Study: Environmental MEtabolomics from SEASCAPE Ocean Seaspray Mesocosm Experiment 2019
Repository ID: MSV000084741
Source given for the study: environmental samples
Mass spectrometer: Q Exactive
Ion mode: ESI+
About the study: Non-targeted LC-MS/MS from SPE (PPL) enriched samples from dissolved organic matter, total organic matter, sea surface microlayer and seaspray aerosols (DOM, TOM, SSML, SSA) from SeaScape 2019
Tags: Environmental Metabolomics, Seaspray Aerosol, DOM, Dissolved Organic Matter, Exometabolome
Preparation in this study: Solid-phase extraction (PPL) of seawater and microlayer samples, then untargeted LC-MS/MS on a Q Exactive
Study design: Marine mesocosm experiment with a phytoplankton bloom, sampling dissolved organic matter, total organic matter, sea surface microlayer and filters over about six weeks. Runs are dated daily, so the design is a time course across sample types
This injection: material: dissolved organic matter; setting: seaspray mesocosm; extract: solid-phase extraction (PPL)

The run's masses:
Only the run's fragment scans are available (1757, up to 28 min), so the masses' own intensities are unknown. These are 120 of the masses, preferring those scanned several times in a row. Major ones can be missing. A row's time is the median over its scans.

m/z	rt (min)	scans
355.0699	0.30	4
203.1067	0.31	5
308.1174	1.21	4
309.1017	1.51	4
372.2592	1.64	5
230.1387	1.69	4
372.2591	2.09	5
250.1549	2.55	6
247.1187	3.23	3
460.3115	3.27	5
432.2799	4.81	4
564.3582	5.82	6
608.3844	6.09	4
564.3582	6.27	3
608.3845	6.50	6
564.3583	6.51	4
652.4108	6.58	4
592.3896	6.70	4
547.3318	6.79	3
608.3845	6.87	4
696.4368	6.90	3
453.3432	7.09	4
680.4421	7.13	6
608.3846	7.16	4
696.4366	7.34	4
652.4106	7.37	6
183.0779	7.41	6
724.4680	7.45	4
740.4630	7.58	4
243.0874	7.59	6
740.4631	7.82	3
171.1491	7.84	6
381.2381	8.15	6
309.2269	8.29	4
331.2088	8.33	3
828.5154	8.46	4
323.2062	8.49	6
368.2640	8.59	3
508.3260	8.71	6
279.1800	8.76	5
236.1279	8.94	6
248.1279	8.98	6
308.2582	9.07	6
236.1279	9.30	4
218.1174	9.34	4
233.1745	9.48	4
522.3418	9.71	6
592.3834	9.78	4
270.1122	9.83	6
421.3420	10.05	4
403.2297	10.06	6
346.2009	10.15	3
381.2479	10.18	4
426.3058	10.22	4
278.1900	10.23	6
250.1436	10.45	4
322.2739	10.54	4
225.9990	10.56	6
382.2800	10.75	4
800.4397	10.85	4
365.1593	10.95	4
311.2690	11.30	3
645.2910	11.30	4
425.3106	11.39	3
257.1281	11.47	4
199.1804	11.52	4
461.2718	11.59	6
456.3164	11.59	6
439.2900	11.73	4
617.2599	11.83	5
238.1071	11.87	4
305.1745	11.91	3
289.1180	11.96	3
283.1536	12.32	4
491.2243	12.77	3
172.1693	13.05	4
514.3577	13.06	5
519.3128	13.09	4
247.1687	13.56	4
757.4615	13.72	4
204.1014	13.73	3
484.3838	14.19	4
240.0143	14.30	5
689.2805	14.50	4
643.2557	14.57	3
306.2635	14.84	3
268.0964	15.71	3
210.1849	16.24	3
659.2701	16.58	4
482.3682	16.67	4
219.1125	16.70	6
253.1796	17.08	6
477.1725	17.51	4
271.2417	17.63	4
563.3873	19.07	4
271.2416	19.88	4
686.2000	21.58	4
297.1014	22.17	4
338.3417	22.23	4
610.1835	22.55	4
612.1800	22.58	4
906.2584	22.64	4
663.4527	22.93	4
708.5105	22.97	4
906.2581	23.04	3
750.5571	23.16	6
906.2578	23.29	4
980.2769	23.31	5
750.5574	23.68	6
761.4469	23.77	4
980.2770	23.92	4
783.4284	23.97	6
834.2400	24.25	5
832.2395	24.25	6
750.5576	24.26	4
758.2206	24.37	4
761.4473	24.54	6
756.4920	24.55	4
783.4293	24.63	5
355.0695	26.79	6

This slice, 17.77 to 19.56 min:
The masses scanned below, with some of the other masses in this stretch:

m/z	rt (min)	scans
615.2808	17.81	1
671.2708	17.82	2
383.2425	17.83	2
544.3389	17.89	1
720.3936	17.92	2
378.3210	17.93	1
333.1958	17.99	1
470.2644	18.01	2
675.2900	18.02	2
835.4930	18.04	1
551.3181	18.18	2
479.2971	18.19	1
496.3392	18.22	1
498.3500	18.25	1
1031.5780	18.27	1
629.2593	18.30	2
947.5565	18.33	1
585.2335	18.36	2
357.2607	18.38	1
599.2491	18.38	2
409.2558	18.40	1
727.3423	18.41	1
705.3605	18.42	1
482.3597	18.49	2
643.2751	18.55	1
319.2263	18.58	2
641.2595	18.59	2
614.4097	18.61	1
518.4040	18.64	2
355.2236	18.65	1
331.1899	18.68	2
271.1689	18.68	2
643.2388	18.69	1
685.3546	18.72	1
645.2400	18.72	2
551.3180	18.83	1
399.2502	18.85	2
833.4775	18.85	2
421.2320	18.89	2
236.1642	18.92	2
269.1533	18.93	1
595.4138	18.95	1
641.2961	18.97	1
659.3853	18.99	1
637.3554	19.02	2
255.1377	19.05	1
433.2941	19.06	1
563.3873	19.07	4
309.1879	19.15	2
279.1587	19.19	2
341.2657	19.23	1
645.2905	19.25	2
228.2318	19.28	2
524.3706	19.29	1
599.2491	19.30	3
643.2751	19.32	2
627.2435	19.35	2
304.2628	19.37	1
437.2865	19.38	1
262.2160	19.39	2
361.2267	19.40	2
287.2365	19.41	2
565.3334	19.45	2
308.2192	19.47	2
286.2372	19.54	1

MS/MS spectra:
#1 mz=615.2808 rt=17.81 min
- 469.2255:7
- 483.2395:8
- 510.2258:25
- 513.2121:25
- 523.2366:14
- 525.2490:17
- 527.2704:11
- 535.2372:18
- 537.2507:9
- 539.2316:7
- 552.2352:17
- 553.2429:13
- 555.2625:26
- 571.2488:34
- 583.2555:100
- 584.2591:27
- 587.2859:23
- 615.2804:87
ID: Likely formula C34H38N4O7 ([M+H]+, ion C34H39N4O7+). Likely class: Tetrapyrroles and derivatives.

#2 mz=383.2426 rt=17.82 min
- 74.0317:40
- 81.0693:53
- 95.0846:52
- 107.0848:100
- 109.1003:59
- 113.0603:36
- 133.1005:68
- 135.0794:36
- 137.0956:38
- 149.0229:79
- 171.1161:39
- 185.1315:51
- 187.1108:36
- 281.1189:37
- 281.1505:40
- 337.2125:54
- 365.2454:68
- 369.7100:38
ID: Ion formula probably C21H35O6+. This scan alone may not settle the call.

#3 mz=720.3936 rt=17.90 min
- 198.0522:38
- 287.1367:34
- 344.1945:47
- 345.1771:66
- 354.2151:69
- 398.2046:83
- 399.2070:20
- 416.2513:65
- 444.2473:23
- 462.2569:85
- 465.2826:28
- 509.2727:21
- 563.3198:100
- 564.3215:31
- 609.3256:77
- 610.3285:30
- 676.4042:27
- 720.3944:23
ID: Likely formula C37H55N5O8 ([M+Na]+, ion C37H55N5NaO8+).

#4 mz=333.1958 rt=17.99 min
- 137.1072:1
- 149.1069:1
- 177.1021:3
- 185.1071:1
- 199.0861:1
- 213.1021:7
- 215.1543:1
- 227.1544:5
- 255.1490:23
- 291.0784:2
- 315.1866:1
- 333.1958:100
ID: Likely formula C22H24N2O ([M+H]+, ion C22H25N2O+).
Chance of each structure for C22H24N2O [M+H]+: CCCCc1nc(Cc2ccccc2)c(=O)[nH]c1Cc1ccccc1 (in silico) 11%; not listed 89%

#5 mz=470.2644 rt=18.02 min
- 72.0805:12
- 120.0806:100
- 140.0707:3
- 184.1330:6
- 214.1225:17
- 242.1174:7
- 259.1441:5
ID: Ion formula probably C26H36N3O5+.

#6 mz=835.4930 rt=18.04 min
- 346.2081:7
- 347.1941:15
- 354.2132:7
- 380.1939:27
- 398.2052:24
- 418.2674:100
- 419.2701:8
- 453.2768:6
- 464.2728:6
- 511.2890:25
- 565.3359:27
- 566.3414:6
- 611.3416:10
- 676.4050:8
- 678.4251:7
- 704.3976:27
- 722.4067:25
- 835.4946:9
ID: Likely formula C43H68N6O9 ([M+Na]+, ion C43H68N6NaO9+).

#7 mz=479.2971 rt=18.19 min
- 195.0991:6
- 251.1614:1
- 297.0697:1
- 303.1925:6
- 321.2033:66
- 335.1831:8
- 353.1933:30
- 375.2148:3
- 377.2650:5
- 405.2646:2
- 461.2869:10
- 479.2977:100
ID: Likely formula C25H44O7 ([M+Na]+, ion C25H44NaO7+).

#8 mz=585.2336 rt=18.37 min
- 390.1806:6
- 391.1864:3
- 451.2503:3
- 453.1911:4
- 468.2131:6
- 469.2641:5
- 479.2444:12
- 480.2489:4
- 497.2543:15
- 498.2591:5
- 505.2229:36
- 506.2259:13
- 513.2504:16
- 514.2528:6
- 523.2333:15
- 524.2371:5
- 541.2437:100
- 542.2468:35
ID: Precursor loses CO2 to 541.2437. Likely formula C32H32N4O7 ([M+H]+, ion C32H33N4O7+).

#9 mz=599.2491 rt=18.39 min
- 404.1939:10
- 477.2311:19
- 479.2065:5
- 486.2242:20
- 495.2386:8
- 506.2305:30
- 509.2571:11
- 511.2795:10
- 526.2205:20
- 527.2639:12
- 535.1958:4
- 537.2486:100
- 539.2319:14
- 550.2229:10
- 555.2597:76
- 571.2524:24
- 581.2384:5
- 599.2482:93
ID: Precursor loses CO2 to 555.2597. Likely formula C33H34N4O7 ([M+H]+, ion C33H35N4O7+).

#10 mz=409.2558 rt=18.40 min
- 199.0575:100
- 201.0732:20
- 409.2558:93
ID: Ion formula probably C21H38NaO6+. Another ion of the same compound would help confirm this.

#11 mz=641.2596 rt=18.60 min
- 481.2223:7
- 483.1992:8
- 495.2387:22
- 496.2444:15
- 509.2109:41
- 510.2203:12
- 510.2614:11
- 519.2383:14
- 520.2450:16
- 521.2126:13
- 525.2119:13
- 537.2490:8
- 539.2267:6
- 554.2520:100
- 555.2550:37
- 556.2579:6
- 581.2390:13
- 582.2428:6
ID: Precursor loses C2H4O2 to 581.2390. Likely formula C35H36N4O8 ([M+H]+, ion C35H37N4O8+). This scan alone may not settle the call.

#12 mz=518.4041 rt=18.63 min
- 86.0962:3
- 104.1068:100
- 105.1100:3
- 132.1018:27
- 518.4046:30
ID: [M+H]+ of C28H55NO7; a weak lead is LDGCC 18:0, CCCCCCCCCCCCCCCCCC(=O)OCC(O)COC(OCC[N+](C)(C)C)C(=O)[O-] or something close to it.

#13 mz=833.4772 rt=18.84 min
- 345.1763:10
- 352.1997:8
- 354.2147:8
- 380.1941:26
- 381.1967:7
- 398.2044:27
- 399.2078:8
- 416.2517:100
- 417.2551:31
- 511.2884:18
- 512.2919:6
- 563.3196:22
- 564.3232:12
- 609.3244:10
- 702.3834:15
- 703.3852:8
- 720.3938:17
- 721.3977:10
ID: Likely formula C43H66N6O9 ([M+Na]+, ion C43H66N6NaO9+).

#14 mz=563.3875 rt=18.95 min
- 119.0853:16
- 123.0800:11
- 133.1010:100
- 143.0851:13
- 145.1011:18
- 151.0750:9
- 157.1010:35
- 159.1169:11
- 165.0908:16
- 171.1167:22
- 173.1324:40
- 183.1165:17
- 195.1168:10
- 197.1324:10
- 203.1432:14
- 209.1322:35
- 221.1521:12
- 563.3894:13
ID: Likely formula C40H50O2 ([M+H]+, ion C40H51O2+).

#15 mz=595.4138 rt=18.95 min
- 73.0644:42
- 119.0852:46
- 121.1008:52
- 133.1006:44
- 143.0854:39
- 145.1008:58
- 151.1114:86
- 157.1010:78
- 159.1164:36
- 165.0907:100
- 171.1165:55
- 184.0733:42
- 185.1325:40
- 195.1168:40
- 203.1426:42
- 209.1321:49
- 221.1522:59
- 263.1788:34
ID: Level 4: C41H54O3 | [M+H]+.

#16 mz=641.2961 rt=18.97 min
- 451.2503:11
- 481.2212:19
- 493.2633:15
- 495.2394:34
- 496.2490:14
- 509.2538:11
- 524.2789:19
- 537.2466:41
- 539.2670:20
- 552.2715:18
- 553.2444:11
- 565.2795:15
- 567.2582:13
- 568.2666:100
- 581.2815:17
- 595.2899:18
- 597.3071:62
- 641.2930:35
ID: Likely formula C36H40N4O7 ([M+H]+, ion C36H41N4O7+).
Chance of each structure for C36H40N4O7 [M+H]+: CCC1c2cc3[nH]c4c(c3C)C(=O)C(O)(C(=O)OC)c4c3nc(cc4[nH]c(cc(n2)C1C)c(C(C)=O)c4C)C(C)C3CCC(=O)OC 4%; CCC1=C(C)C2=CC3=NC(=C(C)C3=CO)C=C3NC(=C(CC(=O)OC)C4=NC(=CC1=N2)C(C)=C4C(=O)OC)C(CCC(=O)OC)C3C 3%; CCC1=C(C)C2=NC1=CC1=NC(=C(CC(=O)OC)C3=NC(=CC4=NC(=C2)C(C(C)O)=C4C)C(C)C3CCC(=O)OC)C(C(=O)O)=C1C (in silico) 3%; not listed 90%

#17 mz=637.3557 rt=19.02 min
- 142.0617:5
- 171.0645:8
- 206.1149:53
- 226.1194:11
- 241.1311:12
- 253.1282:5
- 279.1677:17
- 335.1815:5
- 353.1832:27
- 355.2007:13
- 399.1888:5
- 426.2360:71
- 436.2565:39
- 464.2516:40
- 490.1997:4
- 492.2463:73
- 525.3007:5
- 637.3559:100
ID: Likely formula C33H50N4O7 ([M+Na]+, ion C33H50N4NaO7+).

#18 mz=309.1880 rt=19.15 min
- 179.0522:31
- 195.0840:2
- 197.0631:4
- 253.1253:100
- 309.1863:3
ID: Precursor loses C4H8 to 253.1253. Ion formula probably C18H29O2S+.

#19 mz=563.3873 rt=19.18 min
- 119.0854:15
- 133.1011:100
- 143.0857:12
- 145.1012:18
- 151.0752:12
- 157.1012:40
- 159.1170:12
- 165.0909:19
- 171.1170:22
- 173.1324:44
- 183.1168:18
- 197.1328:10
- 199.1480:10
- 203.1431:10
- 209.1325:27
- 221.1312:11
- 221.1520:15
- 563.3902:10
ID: Likely formula C40H50O2 ([M+H]+, ion C40H51O2+).

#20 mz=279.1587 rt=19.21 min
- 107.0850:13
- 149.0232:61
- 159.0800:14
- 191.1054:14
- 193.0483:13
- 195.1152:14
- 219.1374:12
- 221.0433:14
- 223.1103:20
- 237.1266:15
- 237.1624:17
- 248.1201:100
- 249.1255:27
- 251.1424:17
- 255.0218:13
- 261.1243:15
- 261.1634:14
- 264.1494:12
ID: Precursor loses C2H4O2 to 219.1374. Likely formula C16H22O4 ([M+H]+, ion C16H23O4+).

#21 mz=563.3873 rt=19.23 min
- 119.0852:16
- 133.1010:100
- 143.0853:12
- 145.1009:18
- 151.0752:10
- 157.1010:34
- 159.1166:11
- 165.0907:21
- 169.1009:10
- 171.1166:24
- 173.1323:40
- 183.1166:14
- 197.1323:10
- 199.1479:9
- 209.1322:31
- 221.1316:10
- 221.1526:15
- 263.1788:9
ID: Likely formula C40H50O2 ([M+H]+, ion C40H51O2+).

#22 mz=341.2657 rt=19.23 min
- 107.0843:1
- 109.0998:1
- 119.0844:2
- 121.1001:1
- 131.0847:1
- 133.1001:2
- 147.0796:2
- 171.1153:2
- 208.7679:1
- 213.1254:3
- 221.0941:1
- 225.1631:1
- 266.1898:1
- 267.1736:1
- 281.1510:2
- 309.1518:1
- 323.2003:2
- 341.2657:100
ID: Composition C18H38NaO4+; not identified further. Another ion of the same compound would help confirm this.

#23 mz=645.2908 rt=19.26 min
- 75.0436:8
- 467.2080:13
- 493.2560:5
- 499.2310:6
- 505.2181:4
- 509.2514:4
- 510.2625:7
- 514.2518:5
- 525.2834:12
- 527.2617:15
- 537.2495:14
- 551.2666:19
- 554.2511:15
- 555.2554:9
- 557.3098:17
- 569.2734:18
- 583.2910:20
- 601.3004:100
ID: Precursor loses CO2 to 601.3004. By mass alone: 75.0436 C3H7O2+. No confident formula. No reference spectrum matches.

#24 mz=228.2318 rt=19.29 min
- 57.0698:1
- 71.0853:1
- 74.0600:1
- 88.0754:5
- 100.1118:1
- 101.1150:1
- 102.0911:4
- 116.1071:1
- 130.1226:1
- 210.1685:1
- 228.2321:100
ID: Likely Tetradecanamide, CCCCCCCCCCCCCC(N)=O or a close isomer (C14H29NO, [M+H]+).

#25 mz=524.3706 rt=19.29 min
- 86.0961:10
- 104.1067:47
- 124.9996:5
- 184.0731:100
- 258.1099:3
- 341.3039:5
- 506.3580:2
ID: Lipid: LPC 18:0 (C26H54NO7P, [M+H]+).

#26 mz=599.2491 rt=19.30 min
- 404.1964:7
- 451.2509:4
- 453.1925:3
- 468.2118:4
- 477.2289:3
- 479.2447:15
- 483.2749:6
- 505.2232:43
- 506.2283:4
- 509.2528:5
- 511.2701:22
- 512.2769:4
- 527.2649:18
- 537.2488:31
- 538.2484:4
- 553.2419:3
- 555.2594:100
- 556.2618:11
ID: Likely formula C33H34N4O7 ([M+H]+, ion C33H35N4O7+).

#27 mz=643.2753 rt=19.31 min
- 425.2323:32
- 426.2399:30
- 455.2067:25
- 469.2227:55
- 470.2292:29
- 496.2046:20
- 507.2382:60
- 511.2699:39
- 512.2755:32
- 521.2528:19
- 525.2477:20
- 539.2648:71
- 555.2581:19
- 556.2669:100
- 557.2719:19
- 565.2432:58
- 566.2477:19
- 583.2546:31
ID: Precursor loses C2H4O2 to 583.2546. Likely formula C35H38N4O8 ([M+H]+, ion C35H39N4O8+).

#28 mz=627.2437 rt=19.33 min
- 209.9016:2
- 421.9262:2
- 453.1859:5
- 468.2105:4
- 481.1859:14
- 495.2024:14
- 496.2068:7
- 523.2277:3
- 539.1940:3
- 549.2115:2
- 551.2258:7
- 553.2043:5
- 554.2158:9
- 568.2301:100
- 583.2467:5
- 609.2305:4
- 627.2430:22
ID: Precursor loses C5H8O4 to 495.2024, C6H10O4 to 481.1859. No confident formula. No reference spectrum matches.

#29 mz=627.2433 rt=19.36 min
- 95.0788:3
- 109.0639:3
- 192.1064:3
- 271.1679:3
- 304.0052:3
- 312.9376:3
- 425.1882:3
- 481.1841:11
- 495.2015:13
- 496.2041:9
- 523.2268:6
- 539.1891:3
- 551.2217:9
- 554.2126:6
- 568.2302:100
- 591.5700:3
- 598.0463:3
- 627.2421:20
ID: Precursor loses C5H8O4 to 495.2015, C6H10O4 to 481.1841. No confident formula. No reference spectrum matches.

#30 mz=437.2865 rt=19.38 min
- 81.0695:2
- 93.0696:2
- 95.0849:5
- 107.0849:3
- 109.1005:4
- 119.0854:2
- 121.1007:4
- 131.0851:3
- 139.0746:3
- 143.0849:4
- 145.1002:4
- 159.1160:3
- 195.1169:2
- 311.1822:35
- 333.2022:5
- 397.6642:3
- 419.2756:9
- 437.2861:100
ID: Precursor loses H2O to 419.2756. Likely formula C23H42O6 ([M+Na]+, ion C23H42NaO6+). This scan alone may not settle the call.
Chance of each structure for C23H42O6 [M+Na]+: CC(C)CC1OC(=O)C(C)C(O)C(C)C(O)C(C)CC(C)C(=O)C(C)C(O)C1C 9%; CCC1OC(=O)C(C)C(C)C(C)C(C)C(C)(O)CC(C)C(=O)C(C)C(O)C1(C)O 5%; CCC(C)C1OC(=O)C(C)C(O)C(C)C(O)C(C)CC(C)C(=O)C(C)C(O)C1C 3%; not listed 83%

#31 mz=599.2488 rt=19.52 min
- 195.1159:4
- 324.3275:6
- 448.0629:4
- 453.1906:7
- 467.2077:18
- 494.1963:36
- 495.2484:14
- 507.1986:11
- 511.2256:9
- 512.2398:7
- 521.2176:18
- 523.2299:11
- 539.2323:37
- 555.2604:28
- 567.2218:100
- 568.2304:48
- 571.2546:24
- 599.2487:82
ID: Precursor loses CO to 571.2546, CH4O to 567.2218. No confident formula. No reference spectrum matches.

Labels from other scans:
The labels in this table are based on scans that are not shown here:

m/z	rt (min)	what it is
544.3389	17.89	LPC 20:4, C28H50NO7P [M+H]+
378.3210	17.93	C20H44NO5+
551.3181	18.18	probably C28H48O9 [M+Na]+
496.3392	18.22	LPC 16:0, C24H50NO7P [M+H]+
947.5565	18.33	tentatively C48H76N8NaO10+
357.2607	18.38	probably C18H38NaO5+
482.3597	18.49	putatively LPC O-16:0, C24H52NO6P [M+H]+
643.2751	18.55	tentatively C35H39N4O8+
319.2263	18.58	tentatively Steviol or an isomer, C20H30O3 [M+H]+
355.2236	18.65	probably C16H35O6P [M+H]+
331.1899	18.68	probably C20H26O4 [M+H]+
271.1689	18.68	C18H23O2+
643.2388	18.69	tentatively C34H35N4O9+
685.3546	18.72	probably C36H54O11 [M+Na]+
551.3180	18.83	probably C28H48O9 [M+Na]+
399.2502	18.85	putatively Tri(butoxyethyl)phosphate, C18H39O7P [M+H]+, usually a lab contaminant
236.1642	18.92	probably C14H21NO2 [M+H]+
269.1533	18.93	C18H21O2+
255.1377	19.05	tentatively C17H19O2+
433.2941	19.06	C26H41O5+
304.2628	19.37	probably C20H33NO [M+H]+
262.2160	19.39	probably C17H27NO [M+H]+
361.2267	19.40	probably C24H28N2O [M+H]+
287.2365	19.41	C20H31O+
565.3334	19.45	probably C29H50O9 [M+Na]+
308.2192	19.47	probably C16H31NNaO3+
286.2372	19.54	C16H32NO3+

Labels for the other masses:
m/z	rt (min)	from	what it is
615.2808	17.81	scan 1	probably C34H38N4O7 [M+H]+
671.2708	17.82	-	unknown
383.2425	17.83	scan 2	tentatively C21H35O6+
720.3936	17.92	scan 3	probably C37H55N5O8 [M+Na]+
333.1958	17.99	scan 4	probably C22H24N2O [M+H]+
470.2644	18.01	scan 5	tentatively C26H36N3O5+
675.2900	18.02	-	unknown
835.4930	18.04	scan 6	probably C43H68N6O9 [M+Na]+
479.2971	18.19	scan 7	probably C25H44O7 [M+Na]+
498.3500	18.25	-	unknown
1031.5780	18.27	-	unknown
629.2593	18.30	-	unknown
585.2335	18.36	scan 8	probably C32H32N4O7 [M+H]+
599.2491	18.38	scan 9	probably C33H34N4O7 [M+H]+
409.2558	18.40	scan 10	tentatively C21H38NaO6+
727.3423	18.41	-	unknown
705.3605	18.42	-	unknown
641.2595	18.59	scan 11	probably C35H36N4O8 [M+H]+
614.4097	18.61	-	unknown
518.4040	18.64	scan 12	tentatively LDGCC 18:0 or an isomer, C28H55NO7 [M+H]+
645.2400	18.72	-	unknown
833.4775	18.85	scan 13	probably C43H66N6O9 [M+Na]+
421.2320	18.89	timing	probably [M+Na]+ of the molecule that gives 399.2502 (putatively Tri(butoxyethyl)phosphate), usually a lab contaminant
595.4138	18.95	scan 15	probably C41H54O3 [M+H]+
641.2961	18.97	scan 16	probably C36H40N4O7 [M+H]+
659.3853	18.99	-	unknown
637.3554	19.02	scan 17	probably C33H50N4O7 [M+Na]+
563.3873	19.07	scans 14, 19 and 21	probably C40H50O2 [M+H]+
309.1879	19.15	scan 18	tentatively C18H29O2S+
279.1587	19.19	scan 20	probably C16H22O4 [M+H]+
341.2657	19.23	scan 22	probably C18H38NaO4+
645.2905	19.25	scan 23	unknown
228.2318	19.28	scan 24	likely Tetradecanamide or an isomer, C14H29NO [M+H]+, usually a lab contaminant
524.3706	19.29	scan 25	LPC 18:0, C26H54NO7P [M+H]+
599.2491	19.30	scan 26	probably C33H34N4O7 [M+H]+
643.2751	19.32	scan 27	probably C35H38N4O8 [M+H]+
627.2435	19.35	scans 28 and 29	unknown
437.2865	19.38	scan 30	probably C23H42O6 [M+Na]+

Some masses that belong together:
- At 18.85 min, 2 masses probably come from one molecule, putatively Tri(butoxyethyl)phosphate (C18H39O7P), usually a lab contaminant: 399.2502 [M+H]+ and 421.2320 [M+Na]+.